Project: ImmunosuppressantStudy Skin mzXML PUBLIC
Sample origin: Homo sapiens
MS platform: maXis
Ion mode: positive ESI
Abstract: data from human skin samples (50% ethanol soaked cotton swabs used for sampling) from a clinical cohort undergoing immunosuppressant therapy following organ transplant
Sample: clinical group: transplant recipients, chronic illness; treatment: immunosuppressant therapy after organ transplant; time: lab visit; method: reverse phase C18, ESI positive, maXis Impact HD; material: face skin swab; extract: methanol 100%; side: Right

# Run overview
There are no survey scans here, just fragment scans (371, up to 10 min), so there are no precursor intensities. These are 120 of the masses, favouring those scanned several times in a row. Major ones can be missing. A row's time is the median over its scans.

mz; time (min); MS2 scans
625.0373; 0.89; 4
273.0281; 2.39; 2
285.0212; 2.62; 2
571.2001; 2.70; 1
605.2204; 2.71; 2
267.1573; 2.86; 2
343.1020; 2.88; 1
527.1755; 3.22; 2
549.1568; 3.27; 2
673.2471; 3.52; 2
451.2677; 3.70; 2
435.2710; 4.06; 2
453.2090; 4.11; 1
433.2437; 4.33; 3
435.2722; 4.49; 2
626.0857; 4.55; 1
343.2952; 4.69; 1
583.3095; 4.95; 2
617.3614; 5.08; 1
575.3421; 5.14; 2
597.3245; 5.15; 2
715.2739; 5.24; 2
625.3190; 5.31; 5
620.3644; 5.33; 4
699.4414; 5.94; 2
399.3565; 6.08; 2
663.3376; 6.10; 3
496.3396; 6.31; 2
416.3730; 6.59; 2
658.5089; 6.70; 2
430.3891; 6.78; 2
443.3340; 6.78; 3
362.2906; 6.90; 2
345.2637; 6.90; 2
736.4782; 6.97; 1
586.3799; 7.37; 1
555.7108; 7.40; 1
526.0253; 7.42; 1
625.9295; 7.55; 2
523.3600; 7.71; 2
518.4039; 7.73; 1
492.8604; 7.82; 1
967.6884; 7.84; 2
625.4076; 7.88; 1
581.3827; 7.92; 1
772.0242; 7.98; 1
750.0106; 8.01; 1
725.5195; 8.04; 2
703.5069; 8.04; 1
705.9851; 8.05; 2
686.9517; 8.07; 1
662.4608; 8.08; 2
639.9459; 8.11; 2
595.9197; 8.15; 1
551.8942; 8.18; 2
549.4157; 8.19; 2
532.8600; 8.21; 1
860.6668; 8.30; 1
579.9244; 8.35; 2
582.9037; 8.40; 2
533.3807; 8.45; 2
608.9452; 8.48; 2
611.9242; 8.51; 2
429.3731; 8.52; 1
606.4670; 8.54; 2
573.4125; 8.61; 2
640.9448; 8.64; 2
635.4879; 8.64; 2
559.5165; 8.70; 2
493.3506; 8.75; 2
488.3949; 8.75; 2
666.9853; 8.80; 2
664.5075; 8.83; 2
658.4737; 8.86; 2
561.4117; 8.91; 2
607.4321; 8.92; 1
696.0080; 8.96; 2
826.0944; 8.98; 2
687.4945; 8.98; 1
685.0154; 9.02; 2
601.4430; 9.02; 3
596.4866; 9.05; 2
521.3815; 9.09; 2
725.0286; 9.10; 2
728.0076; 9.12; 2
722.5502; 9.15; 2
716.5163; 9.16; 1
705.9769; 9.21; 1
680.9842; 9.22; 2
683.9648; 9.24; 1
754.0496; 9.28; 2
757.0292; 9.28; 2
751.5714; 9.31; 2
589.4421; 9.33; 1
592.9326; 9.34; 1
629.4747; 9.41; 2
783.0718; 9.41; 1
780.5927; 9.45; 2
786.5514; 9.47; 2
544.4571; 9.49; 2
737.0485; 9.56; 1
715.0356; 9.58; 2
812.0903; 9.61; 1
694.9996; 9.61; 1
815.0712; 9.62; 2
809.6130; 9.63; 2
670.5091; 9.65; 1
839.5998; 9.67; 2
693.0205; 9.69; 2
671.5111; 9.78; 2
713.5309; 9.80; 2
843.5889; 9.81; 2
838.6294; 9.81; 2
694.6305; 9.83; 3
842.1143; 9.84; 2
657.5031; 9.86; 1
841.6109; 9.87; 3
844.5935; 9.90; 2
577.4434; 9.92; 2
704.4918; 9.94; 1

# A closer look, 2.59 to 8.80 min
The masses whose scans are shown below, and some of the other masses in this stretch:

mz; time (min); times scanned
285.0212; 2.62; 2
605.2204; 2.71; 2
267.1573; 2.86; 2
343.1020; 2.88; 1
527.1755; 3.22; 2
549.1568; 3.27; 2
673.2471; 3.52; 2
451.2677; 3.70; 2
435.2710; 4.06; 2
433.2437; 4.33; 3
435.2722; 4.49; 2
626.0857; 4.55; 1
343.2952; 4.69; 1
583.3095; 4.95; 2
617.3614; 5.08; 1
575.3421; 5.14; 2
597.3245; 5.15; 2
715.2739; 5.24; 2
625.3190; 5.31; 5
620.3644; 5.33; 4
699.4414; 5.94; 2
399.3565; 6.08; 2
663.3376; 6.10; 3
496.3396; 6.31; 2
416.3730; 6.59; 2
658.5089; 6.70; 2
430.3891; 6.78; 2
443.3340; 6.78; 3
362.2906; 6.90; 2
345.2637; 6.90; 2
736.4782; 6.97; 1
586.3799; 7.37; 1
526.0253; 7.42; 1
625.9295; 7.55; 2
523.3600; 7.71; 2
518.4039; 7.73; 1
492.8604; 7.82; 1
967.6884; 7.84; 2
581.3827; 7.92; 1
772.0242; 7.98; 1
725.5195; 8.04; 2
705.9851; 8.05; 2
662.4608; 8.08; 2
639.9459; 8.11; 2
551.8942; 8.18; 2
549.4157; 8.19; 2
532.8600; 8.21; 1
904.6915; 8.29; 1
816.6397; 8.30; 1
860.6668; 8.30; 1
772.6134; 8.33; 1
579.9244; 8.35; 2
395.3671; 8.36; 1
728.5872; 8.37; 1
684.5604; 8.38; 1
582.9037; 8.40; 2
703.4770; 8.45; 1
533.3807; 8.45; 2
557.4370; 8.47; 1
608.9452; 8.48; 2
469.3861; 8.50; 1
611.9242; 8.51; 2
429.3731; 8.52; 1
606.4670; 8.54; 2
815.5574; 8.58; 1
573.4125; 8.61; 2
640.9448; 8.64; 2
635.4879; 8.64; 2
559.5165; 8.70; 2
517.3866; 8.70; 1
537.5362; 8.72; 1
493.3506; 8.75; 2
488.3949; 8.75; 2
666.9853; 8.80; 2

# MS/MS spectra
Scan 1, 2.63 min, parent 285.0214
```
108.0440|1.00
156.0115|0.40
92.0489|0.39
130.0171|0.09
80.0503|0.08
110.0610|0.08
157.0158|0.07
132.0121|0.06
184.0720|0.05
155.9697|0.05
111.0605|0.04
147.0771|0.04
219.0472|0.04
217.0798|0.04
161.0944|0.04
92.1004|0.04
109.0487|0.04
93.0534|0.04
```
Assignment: Formula C10H9ClN4O2S, ion [M+H]+. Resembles Sulfachloropyridazine (c1cc(S(=O)(=O)Nc2ccc(Cl)nn2)ccc1N) but not peak for peak; possibly an isomer. Class: Benzenoids > Benzene and substituted derivatives.
Assigned peaks: 80.0503 = C5H6N+; 92.0489 = C6H6N+ (loss of C4H4ClN3O2S); 108.0440 = C6H6NO+ (loss of C4H4ClN3OS); 110.0610 = C6H8NO+ (loss of C4H2ClN3OS); 130.0171 = C4H5ClN3+ (loss of C6H5NO2S); 156.0115 = C6H6NO2S+ (loss of C4H4ClN3)

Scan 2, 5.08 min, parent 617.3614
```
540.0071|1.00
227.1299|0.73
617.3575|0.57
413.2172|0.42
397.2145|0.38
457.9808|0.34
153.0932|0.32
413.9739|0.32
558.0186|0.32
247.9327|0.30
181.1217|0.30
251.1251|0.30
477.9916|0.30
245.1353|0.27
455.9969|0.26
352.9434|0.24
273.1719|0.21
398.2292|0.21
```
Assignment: Not annotated.

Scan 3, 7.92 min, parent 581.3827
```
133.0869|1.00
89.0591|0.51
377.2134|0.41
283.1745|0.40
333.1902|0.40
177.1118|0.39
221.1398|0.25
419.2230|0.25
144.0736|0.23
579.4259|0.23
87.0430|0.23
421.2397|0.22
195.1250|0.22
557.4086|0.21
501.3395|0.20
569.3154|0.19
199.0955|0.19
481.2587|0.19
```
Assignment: By mass alone: 133.0869 C6H13O3+, 89.0591 C4H9O2+. Often a marker: 133.0869 (polyethylene glycol unit), 89.0591 (polyethylene glycol unit); isomers are possible.

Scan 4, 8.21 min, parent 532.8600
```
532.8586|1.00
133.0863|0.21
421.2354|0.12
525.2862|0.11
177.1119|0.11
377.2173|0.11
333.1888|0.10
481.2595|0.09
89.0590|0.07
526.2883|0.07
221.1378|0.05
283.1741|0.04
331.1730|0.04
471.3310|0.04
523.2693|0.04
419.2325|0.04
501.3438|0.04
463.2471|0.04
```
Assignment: By mass alone: 133.0863 C6H13O3+, 89.0590 C4H9O2+. Often a marker: 133.0863 (polyethylene glycol unit), 89.0590 (polyethylene glycol unit); isomers are possible.

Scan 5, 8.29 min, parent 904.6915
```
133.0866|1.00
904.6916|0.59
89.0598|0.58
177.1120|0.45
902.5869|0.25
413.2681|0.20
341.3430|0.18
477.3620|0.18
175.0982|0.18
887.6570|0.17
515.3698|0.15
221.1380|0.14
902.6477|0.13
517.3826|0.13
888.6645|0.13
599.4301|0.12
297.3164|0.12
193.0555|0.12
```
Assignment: Likely formula C46H94O15 ([M+NH4]+, ion C46H98NO15+). This scan alone may not settle the call. Confidence 0.73.
Possible structures for C46H94O15 [M+NH4]+ (probability): 0.25 CCCCCCCCCCCCCCCCCCOCCOCCOCCOCCOCCOCCOCCOCCOCCOCCOCCOCCOCCOCCO; 0.75 not listed
Assigned peaks: 89.0598 = C4H9O2+; 133.0866 = C6H13O3+; 175.0982 = C11H13NO+•; 177.1120 = C8H17O4+; 221.1380 = C10H21O5+; 297.3164 = C20H41O+; 341.3430 = C22H45O2+; 413.2681 = C26H37O4+; 477.3620 = C32H47NO2+•; 888.6645 = C45H94NO15+ (loss of CH4); 904.6916 = C46H98NO15+ (precursor)

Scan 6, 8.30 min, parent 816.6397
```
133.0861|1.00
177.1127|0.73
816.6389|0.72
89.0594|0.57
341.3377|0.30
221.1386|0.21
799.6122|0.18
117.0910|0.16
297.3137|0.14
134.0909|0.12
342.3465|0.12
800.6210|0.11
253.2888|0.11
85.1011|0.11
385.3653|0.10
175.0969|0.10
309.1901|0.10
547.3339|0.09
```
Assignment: Tentatively CCCCCCCCCCCCCCCCCCOCCOCCOCCOCCOCCOCCOCCOCCOCCOCCOCCOCCO or a related isomer (C42H86O13, [M+NH4]+). Confidence 0.51.
Possible structures for C42H86O13 [M+NH4]+ (probability): 0.40 CCCCCCCCCCCCCCCCCCOCCOCCOCCOCCOCCOCCOCCOCCOCCOCCOCCOCCO; 0.03 CC(CCC(COCCOCCOCCOCCOCCOCCOCCOCCOCCOCCOCCOCCO)C(C)CC(C)(C)C)CC(C)(C)C; 0.57 not listed
Assigned peaks: 85.1011 = C6H13+; 89.0594 = C4H9O2+; 117.0910 = C6H13O2+; 133.0861 = C6H13O3+; 175.0969 = C8H15O4+; 177.1127 = C8H17O4+; 221.1386 = C10H21O5+; 253.2888 = C18H37+; 297.3137 = C20H41O+; 309.1901 = C14H29O7+; 385.3653 = C24H49O3+; 547.3339 = C24H51O13+; 799.6122 = C42H87O13+ (loss of NH3); 816.6389 = C42H90NO13+ (precursor)

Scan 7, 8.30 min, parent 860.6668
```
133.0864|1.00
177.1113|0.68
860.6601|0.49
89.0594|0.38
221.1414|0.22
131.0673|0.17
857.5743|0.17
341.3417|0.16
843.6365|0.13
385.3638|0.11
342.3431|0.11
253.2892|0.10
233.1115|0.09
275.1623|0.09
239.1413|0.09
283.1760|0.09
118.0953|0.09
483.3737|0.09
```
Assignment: Ion formula probably C44H94NO14+. Confidence 0.74.
Assigned peaks: 89.0594 = C4H9O2+; 133.0864 = C6H13O3+; 177.1113 = C8H17O4+; 221.1414 = C13H19NO2+•; 253.2892 = C18H37+; 283.1760 = C12H27O7+; 341.3417 = C22H45O2+; 843.6365 = C44H91O14+ (loss of NH3); 860.6601 = C44H94NO14+ (precursor)

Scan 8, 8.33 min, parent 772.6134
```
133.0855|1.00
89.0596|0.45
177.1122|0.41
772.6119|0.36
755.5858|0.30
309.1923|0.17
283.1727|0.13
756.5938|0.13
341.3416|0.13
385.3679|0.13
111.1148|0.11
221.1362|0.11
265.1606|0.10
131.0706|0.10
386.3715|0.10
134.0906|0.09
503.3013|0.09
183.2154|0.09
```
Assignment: Likely formula C40H82O12 ([M+NH4]+, ion C40H86NO12+). Confidence 0.74.
Possible structures for C40H82O12 [M+NH4]+ (probability): 0.14 CCCCCCCCCCCCCCCCCCOCCOCCOCCOCCOCCOCCOCCOCCOCCOCCOCCO; 0.86 not listed
Assigned peaks: 89.0596 = C4H9O2+; 131.0706 = C6H11O3+; 133.0855 = C6H13O3+; 177.1122 = C8H17O4+; 309.1923 = C14H29O7+; 341.3416 = C22H45O2+; 385.3679 = C24H49O3+; 755.5858 = C40H83O12+ (loss of NH3); 772.6119 = C40H86NO12+ (precursor)

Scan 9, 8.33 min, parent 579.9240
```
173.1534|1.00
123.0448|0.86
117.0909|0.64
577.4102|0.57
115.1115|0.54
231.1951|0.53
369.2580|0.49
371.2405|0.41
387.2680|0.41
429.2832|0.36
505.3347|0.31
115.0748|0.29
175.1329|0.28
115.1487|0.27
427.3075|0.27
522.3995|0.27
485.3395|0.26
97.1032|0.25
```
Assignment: By mass alone: 123.0448 C7H7O2+, 115.1487 C8H19+.

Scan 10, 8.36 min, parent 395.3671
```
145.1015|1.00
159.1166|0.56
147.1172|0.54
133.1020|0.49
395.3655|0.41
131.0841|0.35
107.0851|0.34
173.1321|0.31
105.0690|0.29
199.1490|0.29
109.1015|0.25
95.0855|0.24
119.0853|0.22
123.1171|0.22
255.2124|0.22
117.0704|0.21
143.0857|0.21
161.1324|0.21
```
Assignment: Ion formula probably C29H47+. Confidence 0.88. Class: Steroids and steroid derivatives.
Possible structures (probability): 0.19 Ikshusterol, CCC(CCC(C)C1CCC2C3C(O)C=C4CC(O)CCC4(C)C3CCC12C)C(C)C as [M+H-2H2O]+; 0.04 Stigmast-4-ene-3,6-diol, CCC(CCC(C)C1CCC2C3CC(O)C4=CC(O)CCC4(C)C3CCC12C)C(C)C as [M+H-2H2O]+; 0.04 CCC(CCC(C)C1CCC2C3C=CC4=CC=CCC4(C)C3CCC12C)C(C)C as [M+H]+; 0.73 not listed
Assigned peaks: 95.0855 = C7H11+; 105.0690 = C8H9+; 107.0851 = C8H11+; 109.1015 = C8H13+; 117.0704 = C9H9+; 119.0853 = C9H11+; 123.1171 = C9H15+; 133.1020 = C10H13+; 143.0857 = C11H11+; 145.1015 = C11H13+; 147.1172 = C11H15+; 159.1166 = C12H15+; 161.1324 = C12H17+; 173.1321 = C13H17+; 199.1490 = C15H19+ (loss of C14H28); 255.2124 = C19H27+ (loss of C10H20); 395.3655 = C29H47+ (precursor)

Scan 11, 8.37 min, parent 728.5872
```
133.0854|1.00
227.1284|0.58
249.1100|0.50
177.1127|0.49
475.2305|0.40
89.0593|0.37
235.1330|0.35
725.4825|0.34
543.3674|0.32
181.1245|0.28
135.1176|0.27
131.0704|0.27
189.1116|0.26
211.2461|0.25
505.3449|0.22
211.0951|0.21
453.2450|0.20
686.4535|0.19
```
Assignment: Tentatively CCCCCCCCCCCCCCCCCCOCCOCCOCCOCCOCCOCCOCCOCCOCCOCCO or a related isomer (C38H78O11, [M+NH4]+).

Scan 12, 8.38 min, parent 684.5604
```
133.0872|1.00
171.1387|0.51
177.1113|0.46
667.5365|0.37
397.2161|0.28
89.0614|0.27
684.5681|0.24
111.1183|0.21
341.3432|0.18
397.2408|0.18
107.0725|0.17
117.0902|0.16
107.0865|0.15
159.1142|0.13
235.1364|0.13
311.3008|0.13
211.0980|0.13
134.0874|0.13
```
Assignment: Likely formula C36H74O10 ([M+NH4]+, ion C36H78NO10+).

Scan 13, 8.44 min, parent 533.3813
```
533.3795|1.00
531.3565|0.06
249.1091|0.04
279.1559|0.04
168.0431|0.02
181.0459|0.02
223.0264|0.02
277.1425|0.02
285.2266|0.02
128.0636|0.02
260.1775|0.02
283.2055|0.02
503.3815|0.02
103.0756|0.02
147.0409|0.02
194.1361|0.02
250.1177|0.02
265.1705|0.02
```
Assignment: Ion formula C30H54NaO6+; adduct and structure open. Another ion of the same compound would help confirm this.

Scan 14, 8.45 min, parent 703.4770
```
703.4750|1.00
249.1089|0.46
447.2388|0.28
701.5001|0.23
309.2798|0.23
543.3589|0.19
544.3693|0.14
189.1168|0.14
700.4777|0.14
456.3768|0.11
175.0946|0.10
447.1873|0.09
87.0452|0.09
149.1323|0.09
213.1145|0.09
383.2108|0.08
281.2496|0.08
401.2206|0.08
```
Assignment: By mass alone: 149.1323 C11H17+.

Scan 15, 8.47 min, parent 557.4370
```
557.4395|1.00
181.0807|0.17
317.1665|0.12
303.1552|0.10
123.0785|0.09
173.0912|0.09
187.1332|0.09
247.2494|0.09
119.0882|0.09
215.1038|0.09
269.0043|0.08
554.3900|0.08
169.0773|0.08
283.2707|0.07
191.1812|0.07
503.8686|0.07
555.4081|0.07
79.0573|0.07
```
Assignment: Ion formula probably C30H62NaO7+. Another ion of the same compound would help confirm this.

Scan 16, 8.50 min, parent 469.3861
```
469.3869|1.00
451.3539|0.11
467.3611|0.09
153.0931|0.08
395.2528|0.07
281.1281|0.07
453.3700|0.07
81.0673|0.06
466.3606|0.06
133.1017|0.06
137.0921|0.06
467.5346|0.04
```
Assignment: Ion formula probably C26H54NaO5+. Another ion of the same compound would help confirm this.

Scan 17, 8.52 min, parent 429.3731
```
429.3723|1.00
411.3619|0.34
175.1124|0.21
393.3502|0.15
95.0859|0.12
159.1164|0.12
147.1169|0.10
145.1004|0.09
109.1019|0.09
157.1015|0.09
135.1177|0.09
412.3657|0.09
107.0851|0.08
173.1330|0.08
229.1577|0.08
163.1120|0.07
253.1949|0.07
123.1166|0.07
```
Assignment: Tentatively CCC(CCC(C)C1CCC2C3C(=O)C=C4CC(O)CCC4(C)C3CCC12C)C(C)C or a related isomer (C29H48O2, [M+H]+). Confidence 0.51. Class: Steroids and steroid derivatives.
Possible structures for C29H48O2 [M+H]+ (probability): 0.24 CCC(CCC(C)C1CCC2C3C(=O)C=C4CC(O)CCC4(C)C3CCC12C)C(C)C; 0.10 6alpha-hydroxystigmast-4-en-3-one, CCC(CCC(C)C1CCC2C3CC(O)C4=CC(=O)CCC4(C)C3CCC12C)C(C)C; 0.05 CCC(CCC(C)C1CCC2C3C(C=O)=C4CC(O)CCC4(C)C3CCC12C)C(C)C; 0.61 not listed
Assigned peaks: 95.0859 = C7H11+; 107.0851 = C8H11+; 109.1019 = C8H13+; 123.1166 = C9H15+; 135.1177 = C10H15+; 145.1004 = C11H13+; 147.1169 = C11H15+; 157.1015 = C12H13+; 159.1164 = C12H15+; 163.1120 = C11H15O+; 173.1330 = C13H17+; 175.1124 = C12H15O+; 229.1577 = C16H21O+; 393.3502 = C29H45+ (loss of 2 H2O); 411.3619 = C29H47O+ (loss of H2O); 429.3723 = C29H49O2+ (precursor)

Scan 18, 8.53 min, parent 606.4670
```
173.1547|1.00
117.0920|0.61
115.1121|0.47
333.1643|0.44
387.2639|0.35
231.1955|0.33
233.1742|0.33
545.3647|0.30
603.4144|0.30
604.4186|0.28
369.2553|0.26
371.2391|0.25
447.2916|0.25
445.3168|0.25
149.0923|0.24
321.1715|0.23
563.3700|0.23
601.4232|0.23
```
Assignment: By mass alone: 173.1547 C10H21O2+, 117.0920 C6H13O2+, 115.1121 C7H15O+.

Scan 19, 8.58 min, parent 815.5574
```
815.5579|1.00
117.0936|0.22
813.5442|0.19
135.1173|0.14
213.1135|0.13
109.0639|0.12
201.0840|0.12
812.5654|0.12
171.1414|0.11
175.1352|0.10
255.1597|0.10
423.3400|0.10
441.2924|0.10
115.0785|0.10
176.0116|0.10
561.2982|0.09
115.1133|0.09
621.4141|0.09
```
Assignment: Ion formula probably C46H81NaO8P+. Another ion of the same compound would help confirm this. Confidence 0.73.
Assigned peaks: 109.0639 = C7H9O+; 135.1173 = C10H15+; 213.1135 = C11H17O4+; 255.1597 = C14H23O4+; 561.2982 = C29H47NaO7P+; 815.5579 = C46H81NaO8P+ (precursor)

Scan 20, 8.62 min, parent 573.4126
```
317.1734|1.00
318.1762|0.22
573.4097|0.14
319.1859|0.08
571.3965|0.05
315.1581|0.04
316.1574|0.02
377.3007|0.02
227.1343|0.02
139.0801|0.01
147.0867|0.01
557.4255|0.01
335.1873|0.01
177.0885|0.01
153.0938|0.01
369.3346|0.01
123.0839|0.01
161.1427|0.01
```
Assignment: Likely formula C33H58O6 ([M+Na]+, ion C33H58NaO6+). Confidence 0.90.
Assigned peaks: 317.1734 = C17H26NaO4+; 573.4097 = C33H58NaO6+ (precursor)

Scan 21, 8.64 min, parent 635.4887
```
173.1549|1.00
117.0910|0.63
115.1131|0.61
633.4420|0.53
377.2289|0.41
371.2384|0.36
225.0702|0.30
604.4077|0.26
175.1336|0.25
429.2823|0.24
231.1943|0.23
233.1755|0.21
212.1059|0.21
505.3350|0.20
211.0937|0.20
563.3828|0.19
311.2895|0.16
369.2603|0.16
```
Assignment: Ion formula probably C38H67O7+. This scan alone may not settle the call.

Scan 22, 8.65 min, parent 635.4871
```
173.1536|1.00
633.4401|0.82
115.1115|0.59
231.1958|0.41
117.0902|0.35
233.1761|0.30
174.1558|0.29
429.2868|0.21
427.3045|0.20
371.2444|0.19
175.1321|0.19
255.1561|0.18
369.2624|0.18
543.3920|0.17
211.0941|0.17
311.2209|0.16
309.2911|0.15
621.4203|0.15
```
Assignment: Ion formula probably C38H67O7+. This scan alone may not settle the call. Confidence 0.84.
Assigned peaks: 115.1115 = C7H15O+; 117.0902 = C6H13O2+; 173.1536 = C10H21O2+; 175.1321 = C9H19O3+; 231.1958 = C13H27O3+; 233.1761 = C12H25O4+; 311.2209 = C18H31O4+; 369.2624 = C21H37O5+; 371.2444 = C20H35O6+; 427.3045 = C24H43O6+; 429.2868 = C23H41O7+

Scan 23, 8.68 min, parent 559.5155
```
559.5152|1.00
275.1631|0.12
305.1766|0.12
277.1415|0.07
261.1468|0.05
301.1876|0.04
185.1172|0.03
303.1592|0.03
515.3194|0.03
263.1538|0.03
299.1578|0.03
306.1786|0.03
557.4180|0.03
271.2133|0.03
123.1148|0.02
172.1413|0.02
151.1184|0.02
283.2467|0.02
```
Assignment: Ion formula C34H68N2NaO2+; adduct and structure open. Another ion of the same compound would help confirm this.

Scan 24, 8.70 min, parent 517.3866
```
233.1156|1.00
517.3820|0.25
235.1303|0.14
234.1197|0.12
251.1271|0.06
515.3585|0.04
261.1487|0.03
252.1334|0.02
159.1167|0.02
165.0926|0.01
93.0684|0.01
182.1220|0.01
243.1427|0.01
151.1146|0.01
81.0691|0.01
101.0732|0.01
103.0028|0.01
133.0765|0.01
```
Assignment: Likely formula C30H54O5 ([M+Na]+, ion C30H54NaO5+). Confidence 0.87.
Assigned peaks: 233.1156 = C12H18NaO3+; 235.1303 = C12H20NaO3+; 517.3820 = C30H54NaO5+ (precursor)

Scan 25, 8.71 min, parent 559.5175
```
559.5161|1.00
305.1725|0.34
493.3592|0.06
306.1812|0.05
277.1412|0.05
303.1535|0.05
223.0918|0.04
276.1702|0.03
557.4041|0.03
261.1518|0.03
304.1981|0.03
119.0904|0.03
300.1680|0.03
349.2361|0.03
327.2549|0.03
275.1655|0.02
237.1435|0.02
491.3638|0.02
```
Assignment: Ion formula probably C34H68N2NaO2+. Another ion of the same compound would help confirm this.

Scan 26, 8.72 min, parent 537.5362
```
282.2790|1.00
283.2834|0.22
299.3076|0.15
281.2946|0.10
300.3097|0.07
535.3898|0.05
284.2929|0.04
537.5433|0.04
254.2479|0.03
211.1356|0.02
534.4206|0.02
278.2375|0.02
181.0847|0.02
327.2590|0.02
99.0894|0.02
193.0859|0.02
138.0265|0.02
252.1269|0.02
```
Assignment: Ion formula probably C34H69N2O2+. This scan alone may not settle the call. Confidence 0.72.
Possible structures for C34H68N2O2 [M+H]+ (probability): 0.25 N-[2-(hexadecanoylamino)ethyl]hexadecanamide, CCCCCCCCCCCCCCCC(=O)NCCNC(=O)CCCCCCCCCCCCCCC; 0.03 2-hexyl-N-[2-(2-hexyldecanoylamino)ethyl]decanamide, CCCCCCCCC(CCCCCC)C(=O)NCCNC(=O)C(CCCCCC)CCCCCCCC; 0.72 not listed
Assigned peaks: 281.2946 = C18H37N2+; 282.2790 = C18H36NO+; 299.3076 = C18H39N2O+

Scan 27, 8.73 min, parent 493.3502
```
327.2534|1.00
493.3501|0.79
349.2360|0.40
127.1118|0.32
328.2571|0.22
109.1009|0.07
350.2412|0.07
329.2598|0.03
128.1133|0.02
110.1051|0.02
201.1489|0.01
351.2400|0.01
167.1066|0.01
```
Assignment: Ion formula probably C27H50NaO6+.
Assigned peaks: 109.1009 = C8H13+; 127.1118 = C8H15O+; 327.2534 = C19H35O4+ (loss of C8H15NaO2); 349.2360 = C19H34NaO4+ (loss of C8H16O2); 493.3501 = C27H50NaO6+ (precursor)

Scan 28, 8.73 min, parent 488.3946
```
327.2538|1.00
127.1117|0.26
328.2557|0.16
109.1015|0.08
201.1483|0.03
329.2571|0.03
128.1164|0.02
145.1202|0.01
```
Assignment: Ion formula probably C27H54NO6+.
Assigned peaks: 109.1015 = C8H13+; 127.1117 = C8H15O+; 327.2538 = C19H35O4+ (loss of C8H19NO2)

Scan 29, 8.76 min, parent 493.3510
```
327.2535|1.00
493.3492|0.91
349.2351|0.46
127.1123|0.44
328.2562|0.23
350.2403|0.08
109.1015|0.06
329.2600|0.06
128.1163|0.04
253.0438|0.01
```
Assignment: Ion formula probably C27H50NaO6+.
Assigned peaks: 109.1015 = C8H13+; 127.1123 = C8H15O+; 327.2535 = C19H35O4+ (loss of C8H15NaO2); 349.2351 = C19H34NaO4+ (loss of C8H16O2); 493.3492 = C27H50NaO6+ (precursor)

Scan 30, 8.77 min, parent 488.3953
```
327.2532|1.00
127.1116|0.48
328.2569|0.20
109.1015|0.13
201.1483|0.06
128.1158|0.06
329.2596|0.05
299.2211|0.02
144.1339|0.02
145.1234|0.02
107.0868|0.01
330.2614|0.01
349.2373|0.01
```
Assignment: Ion formula probably C27H54NO6+.
Assigned peaks: 109.1015 = C8H13+; 127.1116 = C8H15O+; 201.1483 = C11H21O3+; 327.2532 = C19H35O4+ (loss of C8H19NO2)

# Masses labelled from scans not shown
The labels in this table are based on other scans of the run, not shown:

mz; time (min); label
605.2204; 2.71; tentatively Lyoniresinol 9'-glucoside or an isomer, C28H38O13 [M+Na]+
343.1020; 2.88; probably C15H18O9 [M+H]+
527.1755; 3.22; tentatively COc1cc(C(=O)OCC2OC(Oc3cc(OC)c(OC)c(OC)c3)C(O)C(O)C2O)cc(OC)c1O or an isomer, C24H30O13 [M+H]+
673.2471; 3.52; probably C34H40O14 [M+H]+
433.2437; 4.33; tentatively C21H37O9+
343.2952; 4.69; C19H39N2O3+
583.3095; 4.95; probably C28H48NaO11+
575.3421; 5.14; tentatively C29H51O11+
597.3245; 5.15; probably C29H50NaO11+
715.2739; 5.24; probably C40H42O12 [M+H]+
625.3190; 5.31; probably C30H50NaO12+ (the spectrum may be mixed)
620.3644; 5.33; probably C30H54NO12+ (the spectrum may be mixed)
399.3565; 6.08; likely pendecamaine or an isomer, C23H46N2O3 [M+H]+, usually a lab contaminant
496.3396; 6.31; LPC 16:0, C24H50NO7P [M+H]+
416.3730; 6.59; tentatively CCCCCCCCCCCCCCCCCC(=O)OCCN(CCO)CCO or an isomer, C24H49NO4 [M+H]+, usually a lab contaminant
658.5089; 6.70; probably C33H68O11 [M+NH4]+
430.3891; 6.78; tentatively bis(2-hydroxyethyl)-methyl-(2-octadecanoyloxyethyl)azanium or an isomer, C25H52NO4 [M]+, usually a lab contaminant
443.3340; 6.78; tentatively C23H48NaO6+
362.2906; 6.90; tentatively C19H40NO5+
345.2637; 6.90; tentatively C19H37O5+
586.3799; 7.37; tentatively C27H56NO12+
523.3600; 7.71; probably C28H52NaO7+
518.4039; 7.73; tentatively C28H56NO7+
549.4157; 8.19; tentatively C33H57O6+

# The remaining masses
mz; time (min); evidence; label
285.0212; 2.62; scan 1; tentatively Sulfachloropyridazine or an isomer, C10H9ClN4O2S [M+H]+, often an added standard
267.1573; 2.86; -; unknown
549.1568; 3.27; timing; probably [M+Na]+ of the molecule that gives 527.1755 (C24H30O13)
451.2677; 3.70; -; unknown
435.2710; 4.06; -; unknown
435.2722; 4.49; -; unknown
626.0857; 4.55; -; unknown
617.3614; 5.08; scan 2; unknown
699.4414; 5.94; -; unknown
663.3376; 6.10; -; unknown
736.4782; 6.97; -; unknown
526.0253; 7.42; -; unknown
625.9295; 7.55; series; likely a PEG-type polymer or detergent, in a series with steps of C2H4O
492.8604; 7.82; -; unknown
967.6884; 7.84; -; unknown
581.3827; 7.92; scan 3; unknown
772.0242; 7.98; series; likely a PEG-type polymer or detergent, in a series with steps of C2H4O
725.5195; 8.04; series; likely a PEG-type polymer or detergent, in a series with steps of C2H4O
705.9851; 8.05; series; likely a PEG-type polymer or detergent, in a series with steps of C2H4O
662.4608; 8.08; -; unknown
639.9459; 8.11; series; likely a PEG-type polymer or detergent, in a series with steps of C2H4O
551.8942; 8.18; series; likely a PEG-type polymer or detergent, in a series with steps of C2H4O
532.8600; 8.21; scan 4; unknown
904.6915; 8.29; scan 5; probably C46H94O15 [M+NH4]+
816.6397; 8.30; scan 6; tentatively CCCCCCCCCCCCCCCCCCOCCOCCOCCOCCOCCOCCOCCOCCOCCOCCOCCOCCO or an isomer, C42H86O13 [M+NH4]+, usually a lab contaminant
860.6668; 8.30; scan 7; tentatively C44H94NO14+
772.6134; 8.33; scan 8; probably C40H82O12 [M+NH4]+
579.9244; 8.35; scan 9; unknown
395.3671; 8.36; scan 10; tentatively C29H47+
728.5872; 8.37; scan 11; tentatively CCCCCCCCCCCCCCCCCCOCCOCCOCCOCCOCCOCCOCCOCCOCCOCCO or an isomer, C38H78O11 [M+NH4]+, usually a lab contaminant
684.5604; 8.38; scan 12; probably C36H74O10 [M+NH4]+
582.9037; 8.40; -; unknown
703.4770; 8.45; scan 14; unknown
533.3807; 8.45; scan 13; probably C30H54NaO6+
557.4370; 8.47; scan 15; tentatively C30H62NaO7+
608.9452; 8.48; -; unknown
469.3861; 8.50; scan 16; tentatively C26H54NaO5+
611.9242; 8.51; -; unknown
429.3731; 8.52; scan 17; tentatively CCC(CCC(C)C1CCC2C3C(=O)C=C4CC(O)CCC4(C)C3CCC12C)C(C)C or an isomer, C29H48O2 [M+H]+
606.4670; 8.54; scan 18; unknown
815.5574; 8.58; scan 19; tentatively C46H81NaO8P+
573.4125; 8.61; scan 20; probably C33H58O6 [M+Na]+
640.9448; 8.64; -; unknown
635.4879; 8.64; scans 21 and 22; tentatively C38H67O7+
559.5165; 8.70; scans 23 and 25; probably C34H68N2NaO2+
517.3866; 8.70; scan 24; probably C30H54O5 [M+Na]+
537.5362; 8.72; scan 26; tentatively C34H69N2O2+
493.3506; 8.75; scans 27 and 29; tentatively C27H50NaO6+
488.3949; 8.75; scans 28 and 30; tentatively C27H54NO6+
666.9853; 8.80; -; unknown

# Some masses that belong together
- At 3.22 min, 2 masses probably come from one molecule, tentatively COc1cc(C(=O)OCC2OC(Oc3cc(OC)c(OC)c(OC)c3)C(O)C(O)C2O)cc(OC)c1O or an isomer (C24H30O13): 527.1755 [M+H]+ and 549.1568 [M+Na]+.